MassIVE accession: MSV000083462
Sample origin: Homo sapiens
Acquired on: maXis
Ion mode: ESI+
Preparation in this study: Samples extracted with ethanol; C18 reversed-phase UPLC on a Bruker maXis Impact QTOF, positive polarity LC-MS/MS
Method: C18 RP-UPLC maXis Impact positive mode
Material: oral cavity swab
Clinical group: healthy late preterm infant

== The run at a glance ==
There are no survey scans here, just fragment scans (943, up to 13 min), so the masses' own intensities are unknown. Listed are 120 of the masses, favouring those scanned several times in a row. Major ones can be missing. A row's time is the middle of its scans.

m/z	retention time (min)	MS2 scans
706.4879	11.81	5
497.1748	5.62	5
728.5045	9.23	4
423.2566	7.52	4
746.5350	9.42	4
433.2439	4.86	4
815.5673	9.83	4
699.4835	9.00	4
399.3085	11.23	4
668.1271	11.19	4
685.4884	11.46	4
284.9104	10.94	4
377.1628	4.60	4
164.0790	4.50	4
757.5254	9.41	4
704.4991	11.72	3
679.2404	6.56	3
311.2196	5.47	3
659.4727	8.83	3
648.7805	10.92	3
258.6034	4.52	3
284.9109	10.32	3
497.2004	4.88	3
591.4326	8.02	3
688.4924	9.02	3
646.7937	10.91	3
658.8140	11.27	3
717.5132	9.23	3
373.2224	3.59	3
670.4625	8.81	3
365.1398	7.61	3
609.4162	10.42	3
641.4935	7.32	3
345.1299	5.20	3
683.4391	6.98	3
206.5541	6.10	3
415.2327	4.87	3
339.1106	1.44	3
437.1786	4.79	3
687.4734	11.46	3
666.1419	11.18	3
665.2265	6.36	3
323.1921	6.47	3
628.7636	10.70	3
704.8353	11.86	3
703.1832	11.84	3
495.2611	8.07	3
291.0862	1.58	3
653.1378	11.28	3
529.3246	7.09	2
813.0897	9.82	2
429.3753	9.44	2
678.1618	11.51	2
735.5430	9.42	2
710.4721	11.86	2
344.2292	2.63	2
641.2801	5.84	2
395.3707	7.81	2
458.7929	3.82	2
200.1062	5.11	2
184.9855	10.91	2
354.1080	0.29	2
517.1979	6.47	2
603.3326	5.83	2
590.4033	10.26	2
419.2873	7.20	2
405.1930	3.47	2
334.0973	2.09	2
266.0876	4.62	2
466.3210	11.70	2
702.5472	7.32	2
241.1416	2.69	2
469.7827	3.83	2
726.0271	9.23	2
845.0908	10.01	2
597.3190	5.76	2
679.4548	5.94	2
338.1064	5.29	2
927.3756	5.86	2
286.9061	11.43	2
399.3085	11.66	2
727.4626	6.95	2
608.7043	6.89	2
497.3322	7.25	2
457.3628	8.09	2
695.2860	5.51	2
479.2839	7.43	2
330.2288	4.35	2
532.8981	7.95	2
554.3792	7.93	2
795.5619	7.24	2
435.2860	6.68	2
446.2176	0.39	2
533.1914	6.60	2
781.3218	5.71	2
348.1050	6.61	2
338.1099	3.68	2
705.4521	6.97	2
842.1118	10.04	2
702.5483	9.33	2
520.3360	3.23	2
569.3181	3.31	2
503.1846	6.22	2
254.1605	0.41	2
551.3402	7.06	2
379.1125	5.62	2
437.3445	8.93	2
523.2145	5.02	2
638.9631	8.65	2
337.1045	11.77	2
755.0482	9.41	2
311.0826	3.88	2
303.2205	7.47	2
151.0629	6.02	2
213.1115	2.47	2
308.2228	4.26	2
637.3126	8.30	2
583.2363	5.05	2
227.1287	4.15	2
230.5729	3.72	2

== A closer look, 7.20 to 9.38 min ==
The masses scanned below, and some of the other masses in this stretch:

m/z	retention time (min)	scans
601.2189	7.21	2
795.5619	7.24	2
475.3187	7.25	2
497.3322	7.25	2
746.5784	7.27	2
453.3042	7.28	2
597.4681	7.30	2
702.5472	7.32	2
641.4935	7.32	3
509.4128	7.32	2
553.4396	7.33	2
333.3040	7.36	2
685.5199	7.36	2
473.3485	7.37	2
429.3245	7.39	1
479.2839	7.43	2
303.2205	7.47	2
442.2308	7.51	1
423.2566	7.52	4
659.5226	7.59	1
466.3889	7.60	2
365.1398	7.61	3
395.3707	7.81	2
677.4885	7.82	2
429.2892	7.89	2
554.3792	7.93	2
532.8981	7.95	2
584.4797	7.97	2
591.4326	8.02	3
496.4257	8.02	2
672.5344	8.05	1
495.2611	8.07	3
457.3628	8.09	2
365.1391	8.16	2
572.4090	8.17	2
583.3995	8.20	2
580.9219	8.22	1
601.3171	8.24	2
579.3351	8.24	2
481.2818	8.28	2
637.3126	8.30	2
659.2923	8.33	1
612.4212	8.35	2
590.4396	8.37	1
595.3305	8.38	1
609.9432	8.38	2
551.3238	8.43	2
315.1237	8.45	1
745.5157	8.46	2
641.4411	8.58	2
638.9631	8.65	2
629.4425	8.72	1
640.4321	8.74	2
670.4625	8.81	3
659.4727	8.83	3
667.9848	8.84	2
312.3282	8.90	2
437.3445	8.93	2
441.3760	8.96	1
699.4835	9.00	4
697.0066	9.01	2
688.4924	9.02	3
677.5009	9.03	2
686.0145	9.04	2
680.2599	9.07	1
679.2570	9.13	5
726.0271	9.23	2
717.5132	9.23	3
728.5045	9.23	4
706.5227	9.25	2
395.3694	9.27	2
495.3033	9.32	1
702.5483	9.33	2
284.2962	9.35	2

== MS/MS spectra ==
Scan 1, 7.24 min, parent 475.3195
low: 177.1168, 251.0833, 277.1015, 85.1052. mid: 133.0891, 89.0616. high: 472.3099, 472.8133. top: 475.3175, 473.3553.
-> Ion formula probably C27H43N2O5+. The call may need more than this one scan. Much of the strong signal is not assigned to this ion.

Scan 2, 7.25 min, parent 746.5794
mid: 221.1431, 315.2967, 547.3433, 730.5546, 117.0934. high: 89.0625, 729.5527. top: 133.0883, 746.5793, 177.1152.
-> Losses from the precursor: NH3 to 729.5527.

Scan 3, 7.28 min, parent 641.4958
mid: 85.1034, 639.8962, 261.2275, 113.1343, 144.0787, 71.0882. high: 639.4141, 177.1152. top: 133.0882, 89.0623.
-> Fragments with one fitting formula: 113.1343 C8H17+.

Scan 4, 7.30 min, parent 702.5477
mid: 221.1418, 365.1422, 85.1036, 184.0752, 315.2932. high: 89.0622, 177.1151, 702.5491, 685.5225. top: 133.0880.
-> Losses from the precursor: NH3 to 685.5225.

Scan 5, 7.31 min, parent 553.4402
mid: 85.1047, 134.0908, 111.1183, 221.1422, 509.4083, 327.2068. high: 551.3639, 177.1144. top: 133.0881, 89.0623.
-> Ion formula probably C28H61N2O8+. This ion alone may not settle the call.

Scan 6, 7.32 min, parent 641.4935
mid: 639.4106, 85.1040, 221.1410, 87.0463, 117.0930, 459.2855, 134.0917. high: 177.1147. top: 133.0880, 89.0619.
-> Fragments with one fitting formula: 117.0930 C6H13O2+.

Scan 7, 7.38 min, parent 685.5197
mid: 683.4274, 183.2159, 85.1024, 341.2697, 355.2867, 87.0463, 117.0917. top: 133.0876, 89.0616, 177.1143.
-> Fragments with one fitting formula: 89.0616 C4H9O2+, 85.1024 C6H13+. Candidate ion formulas, none certain: C39H73O9+ 0.13.

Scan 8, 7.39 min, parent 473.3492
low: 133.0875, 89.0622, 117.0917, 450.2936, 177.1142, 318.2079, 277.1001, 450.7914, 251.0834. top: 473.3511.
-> Ion formula probably C24H50NaO7+. This scan alone may not settle the call.

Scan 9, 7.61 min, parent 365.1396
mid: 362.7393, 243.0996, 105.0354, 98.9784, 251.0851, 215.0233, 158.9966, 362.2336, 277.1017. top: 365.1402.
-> Ion formula probably C20H22NaO5+. This scan alone may not settle the call.

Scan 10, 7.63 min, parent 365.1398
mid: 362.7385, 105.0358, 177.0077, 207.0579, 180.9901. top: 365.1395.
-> Ion formula probably C20H22NaO5+. This scan alone may not settle the call.

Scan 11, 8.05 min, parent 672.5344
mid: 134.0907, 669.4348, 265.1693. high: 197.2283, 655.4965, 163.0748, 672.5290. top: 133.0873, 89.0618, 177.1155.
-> Ion formula probably C38H74NO8+. This scan alone may not settle the call. Confidence 0.71.
Fragment ions:
  197.2283 = C14H29+
  163.0748 = C10H11O2+

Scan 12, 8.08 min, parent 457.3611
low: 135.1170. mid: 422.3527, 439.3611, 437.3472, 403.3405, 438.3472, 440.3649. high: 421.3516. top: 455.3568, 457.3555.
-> Ion formula probably C30H47O3+. What was isolated is the M+2 isotope of that ion. Confidence 0.74.

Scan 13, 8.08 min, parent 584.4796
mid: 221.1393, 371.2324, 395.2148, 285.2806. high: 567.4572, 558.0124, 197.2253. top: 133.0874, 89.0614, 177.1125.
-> Ion formula probably C30H66NO9+. This scan alone may not settle the call. Confidence 0.61.
Candidates for C30H62O9 [M+NH4]+, with the chance of each:
  CCCCCCCCCCCCCCOCCOCCOCCOCCOCCOCCOCCOCCO: 0.31
  other: 0.69
Fragment ions:
  371.2324 = C16H35O9+
  285.2806 = C18H37O2+
  221.1393 = C10H21O5+
  197.2253 = C14H29+
  177.1125 = C8H17O4+
  133.0874 = C6H13O3+
  89.0614 = C4H9O2+

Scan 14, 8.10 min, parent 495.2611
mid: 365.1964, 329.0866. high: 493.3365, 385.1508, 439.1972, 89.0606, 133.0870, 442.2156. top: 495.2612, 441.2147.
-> Ion formula probably C30H40O4P+. This scan alone may not settle the call.

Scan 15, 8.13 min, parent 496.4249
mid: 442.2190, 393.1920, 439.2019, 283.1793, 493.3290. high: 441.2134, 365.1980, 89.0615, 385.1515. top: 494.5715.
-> Ion formula probably C26H58NO7+. This scan alone may not settle the call. Much of the strong signal is not assigned to this ion.

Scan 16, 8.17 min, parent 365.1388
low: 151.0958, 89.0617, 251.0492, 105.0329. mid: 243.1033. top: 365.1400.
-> C20H22NaO5+; most likely C20H22O5 as [M+Na]+. No structure assigned. This scan alone may not settle the call. Confidence 0.71.
Fragment ions:
  365.1400 = C20H22NaO5+ precursor
  243.1033 = C15H15O3+
  151.0958 = C6H15O4+

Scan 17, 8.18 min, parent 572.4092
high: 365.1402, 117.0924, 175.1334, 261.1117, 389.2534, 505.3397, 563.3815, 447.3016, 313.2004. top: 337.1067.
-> Unassigned.

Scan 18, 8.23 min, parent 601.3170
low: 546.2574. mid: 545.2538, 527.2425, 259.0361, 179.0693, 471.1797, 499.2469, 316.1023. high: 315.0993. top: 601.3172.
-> C28H51NaO10P+; most likely C28H51O10P as [M+Na]+. No structure assigned. This scan alone may not settle the call. Confidence 0.73.
Fragment ions:
  601.3172 = C28H51NaO10P+ precursor
  545.2538 = C24H43NaO10P+
  527.2425 = C24H41NaO9P+
  471.1797 = C20H33NaO9P+

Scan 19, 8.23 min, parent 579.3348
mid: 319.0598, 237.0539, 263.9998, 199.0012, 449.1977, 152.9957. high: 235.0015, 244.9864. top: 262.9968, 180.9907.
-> Elutes with scan 18, and the two masses fit one molecule, C28H51O10P, as [M+Na]+ there and [M+H]+ here. So this ion is probably C28H52O10P+.
Candidates for C28H51O10P [M+H]+, with the chance of each:
  CCCCOC(=O)CC(C(=O)OCCCC)P(=O)(OCCCC)C(CC(=O)OCCCC)C(=O)OCCCC (in silico): 0.11
  other: 0.89
Fragment ions:
  449.1977 = C20H34O9P+
  244.9864 = C8H6O7P+
  180.9907 = C4H6O6P+
  152.9957 = C3H6O5P+

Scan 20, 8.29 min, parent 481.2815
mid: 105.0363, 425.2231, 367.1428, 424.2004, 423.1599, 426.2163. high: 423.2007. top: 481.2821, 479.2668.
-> Ion formula probably C24H42NaO8+. This ion alone may not settle the call.

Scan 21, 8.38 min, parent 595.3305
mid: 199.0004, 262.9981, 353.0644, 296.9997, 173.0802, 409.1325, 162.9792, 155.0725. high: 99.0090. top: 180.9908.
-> Fragments with one fitting formula: 99.0090 C4H3O3+.

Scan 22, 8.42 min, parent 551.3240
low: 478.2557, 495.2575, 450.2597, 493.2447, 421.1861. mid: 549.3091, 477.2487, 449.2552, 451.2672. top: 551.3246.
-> C33H44FN2O4+; most likely C33H43FN2O4 as [M+H]+. No structure assigned. This scan alone may not settle the call. Confidence 0.70.
Candidates for C33H43FN2O4 [M+H]+, with the chance of each:
  Cc1nc2c(cc(C3CCC(C)(C)CC3)n2C)c(-c2cc(F)c3c(c2C)CCCO3)c1C(OC(C)(C)C)C(=O)O: 0.27
  other: 0.73
Fragment ions:
  551.3246 = C33H44FN2O4+ precursor
  477.2487 = C30H34FO4+
  449.2552 = C31H33N2O+
  421.1861 = C26H26FO4+

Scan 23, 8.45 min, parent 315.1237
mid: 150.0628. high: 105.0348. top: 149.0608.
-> [M+H]+ of C18H18O5; probably Diethylene glycol dibenzoate, O=C(OCCOCCOC(=O)c1ccccc1)c1ccccc1 or a near isomer. Confidence 0.89.
Candidates for C18H18O5 [M+H]+, with the chance of each:
  Diethylene glycol dibenzoate, O=C(OCCOCCOC(=O)c1ccccc1)c1ccccc1: 0.45
  other: 0.55
Fragment ions:
  149.0608 = C9H9O2+
  105.0348 = C7H5O+

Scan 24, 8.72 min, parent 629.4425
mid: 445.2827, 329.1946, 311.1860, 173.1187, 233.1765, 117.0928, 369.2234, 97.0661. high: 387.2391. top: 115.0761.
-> Ion formula probably C36H62NaO7+. This scan alone may not settle the call. Confidence 0.58.
Fragment ions:
  369.2234 = C18H34NaO6+
  233.1765 = C12H25O4+
  173.1187 = C9H17O3+
  117.0928 = C6H13O2+
  115.0761 = C6H11O2+
  97.0661 = C6H9O+

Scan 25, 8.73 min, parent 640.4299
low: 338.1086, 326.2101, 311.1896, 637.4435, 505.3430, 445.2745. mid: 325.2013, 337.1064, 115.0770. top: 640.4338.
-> Candidate ion formulas, none certain: C35H63NO7P+ 0.12.

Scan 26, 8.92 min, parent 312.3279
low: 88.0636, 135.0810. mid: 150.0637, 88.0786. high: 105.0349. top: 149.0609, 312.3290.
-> The ion is C20H42NO+. This scan alone may not settle the call.

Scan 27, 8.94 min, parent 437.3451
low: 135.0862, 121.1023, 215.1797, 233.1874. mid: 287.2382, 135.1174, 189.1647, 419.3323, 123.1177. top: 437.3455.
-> The ion is C30H45O2+. This scan alone may not settle the call. Confidence 0.95.
Candidates for C30H44O2 [M+H]+, with the chance of each:
  CC1CCC2(C)CCC3(C)C(=CC(=O)C4C5(C)C=CC(=O)C(C)(C)C5CCC43C)C2C1C (in silico): 0.09
  CC1(C)CCC2(C)CCC3(C)C(=CC(=O)C4C5(C)C=CC(=O)C(C)(C)C5CCC43C)C2C1 (in silico): 0.08
  other: 0.83
Fragment ions:
  437.3455 = C30H45O2+ precursor
  419.3323 = C30H43O+
  287.2382 = C20H31O+
  215.1797 = C16H23+
  189.1647 = C14H21+
  135.1174 = C10H15+
  123.1177 = C9H15+
  121.1023 = C9H13+

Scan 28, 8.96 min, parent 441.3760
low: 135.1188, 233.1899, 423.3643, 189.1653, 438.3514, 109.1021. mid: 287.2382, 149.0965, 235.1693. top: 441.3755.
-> C30H49O2+; most likely C30H48O2 as [M+H]+. No structure assigned. This scan alone may not settle the call. Confidence 0.91.
Candidates for C30H48O2 [M+H]+, with the chance of each:
  11-oxo-alpha-amyrin, CC1CCC2(C)CCC3(C)C(=CC(=O)C4C5(C)CCC(O)C(C)(C)C5CCC43C)C2C1C: 0.26
  11-oxo-beta-amyrin, CC1(C)CCC2(C)CCC3(C)C(=CC(=O)C4C5(C)CCC(O)C(C)(C)C5CCC43C)C2C1: 0.18
  other: 0.56
Fragment ions:
  441.3755 = C30H49O2+ precursor
  423.3643 = C30H47O+
  287.2382 = C20H31O+
  235.1693 = C15H23O2+
  233.1899 = C16H25O+
  189.1653 = C14H21+
  149.0965 = C10H13O+
  135.1188 = C10H15+
  109.1021 = C8H13+

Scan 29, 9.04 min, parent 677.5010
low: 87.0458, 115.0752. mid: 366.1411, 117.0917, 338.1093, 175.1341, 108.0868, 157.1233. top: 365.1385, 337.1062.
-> Ion formula probably C37H70N2NaO7+. This scan alone may not settle the call.

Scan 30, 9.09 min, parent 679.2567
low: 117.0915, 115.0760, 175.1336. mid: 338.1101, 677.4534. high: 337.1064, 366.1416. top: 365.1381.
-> Candidate ion formulas, none certain: C33H43O15+ 0.44; C31H44NaO15+ 0.11.

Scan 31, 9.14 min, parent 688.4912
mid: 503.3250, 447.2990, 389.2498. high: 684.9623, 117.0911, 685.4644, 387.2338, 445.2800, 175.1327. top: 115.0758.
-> Not annotated.

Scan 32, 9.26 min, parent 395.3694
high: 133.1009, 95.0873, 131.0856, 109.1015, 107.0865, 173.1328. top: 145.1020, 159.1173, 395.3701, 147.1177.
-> C29H47+; most likely C29H50O2 as [M+H-2H2O]+. No structure assigned. Confidence 0.90.
Fragment ions:
  395.3701 = C29H47+ precursor
  173.1328 = C13H17+
  159.1173 = C12H15+
  147.1177 = C11H15+
  145.1020 = C11H13+
  133.1009 = C10H13+
  131.0856 = C10H11+
  109.1015 = C8H13+
  107.0865 = C8H11+
  95.0873 = C7H11+

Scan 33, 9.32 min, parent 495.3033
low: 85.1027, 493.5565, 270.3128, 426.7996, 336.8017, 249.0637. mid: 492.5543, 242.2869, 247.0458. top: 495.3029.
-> The ion is C29H45NaO3P+. This ion alone may not settle the call.

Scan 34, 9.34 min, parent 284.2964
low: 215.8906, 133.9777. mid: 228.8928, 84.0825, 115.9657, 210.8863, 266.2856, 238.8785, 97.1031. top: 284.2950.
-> C18H38NO+; most likely C18H37NO as [M+H]+. No structure assigned.

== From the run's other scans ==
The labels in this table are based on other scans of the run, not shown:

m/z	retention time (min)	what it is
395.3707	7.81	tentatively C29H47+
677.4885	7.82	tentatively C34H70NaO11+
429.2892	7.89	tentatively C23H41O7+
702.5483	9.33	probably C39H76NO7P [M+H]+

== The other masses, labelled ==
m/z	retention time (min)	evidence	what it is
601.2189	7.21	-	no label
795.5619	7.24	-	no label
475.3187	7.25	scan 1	tentatively C27H43N2O5+ (the spectrum may be mixed)
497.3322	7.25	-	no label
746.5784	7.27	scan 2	no label
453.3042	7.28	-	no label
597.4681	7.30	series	probably an ethoxylated polymer, one of a series with steps of C2H4O
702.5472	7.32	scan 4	no label
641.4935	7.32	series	probably an ethoxylated polymer, one of a series with steps of C2H4O
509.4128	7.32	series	probably an ethoxylated polymer, one of a series with steps of C2H4O
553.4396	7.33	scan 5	tentatively C28H61N2O8+
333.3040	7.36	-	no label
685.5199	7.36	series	probably an ethoxylated polymer, one of a series with steps of C2H4O
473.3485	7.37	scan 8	tentatively C24H50NaO7+
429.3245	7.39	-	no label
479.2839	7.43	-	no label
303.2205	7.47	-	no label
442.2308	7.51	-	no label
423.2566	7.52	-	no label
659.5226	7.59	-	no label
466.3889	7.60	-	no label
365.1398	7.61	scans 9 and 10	tentatively C20H22NaO5+
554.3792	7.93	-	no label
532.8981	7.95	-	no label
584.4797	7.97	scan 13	tentatively C30H66NO9+, in a PEG-type series, so probably a contaminant
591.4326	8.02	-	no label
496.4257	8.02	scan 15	tentatively C26H58NO7+ (the spectrum may be mixed), in a PEG-type series, so probably a contaminant
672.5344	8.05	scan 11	tentatively C38H74NO8+, in a PEG-type series, so probably a contaminant
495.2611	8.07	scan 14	tentatively C30H40O4P+
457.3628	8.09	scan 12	perhaps an isotope peak of C30H47O3+
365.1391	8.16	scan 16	probably C20H22O5 [M+Na]+
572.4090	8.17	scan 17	no label
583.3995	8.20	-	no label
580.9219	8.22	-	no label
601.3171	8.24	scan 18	probably C28H51O10P [M+Na]+
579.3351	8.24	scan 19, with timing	probably [M+H]+ of the molecule that gives 601.3171 (C28H51O10P)
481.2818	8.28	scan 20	tentatively C24H42NaO8+
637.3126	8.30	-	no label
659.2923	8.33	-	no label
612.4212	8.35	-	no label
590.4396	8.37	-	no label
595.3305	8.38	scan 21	no label
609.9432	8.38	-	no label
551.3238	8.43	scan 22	probably C33H43FN2O4 [M+H]+
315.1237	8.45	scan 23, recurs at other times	likely Diethylene glycol dibenzoate or an isomer, C18H18O5 [M+H]+, usually a lab contaminant (perhaps background, or a peak's tail)
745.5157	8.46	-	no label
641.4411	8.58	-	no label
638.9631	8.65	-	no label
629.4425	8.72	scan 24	tentatively C36H62NaO7+
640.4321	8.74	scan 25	no label
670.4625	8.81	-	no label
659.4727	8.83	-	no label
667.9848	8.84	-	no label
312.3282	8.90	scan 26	probably C20H42NO+
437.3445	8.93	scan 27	probably C30H45O2+
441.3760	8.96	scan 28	probably C30H48O2 [M+H]+
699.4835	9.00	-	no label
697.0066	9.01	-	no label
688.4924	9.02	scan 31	no label
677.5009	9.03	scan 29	tentatively C37H70N2NaO7+
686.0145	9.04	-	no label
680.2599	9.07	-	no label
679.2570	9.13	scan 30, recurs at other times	no label (perhaps background, or a peak's tail)
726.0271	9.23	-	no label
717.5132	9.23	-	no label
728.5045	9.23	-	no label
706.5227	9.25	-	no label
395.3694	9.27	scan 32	probably C29H50O2 [M+H-2H2O]+
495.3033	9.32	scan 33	probably C29H45NaO3P+
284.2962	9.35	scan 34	probably C18H37NO [M+H]+

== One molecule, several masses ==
- At 8.24 min, 2 masses probably come from one molecule, C28H51O10P: 601.3171 [M+Na]+ and 579.3351 [M+H]+.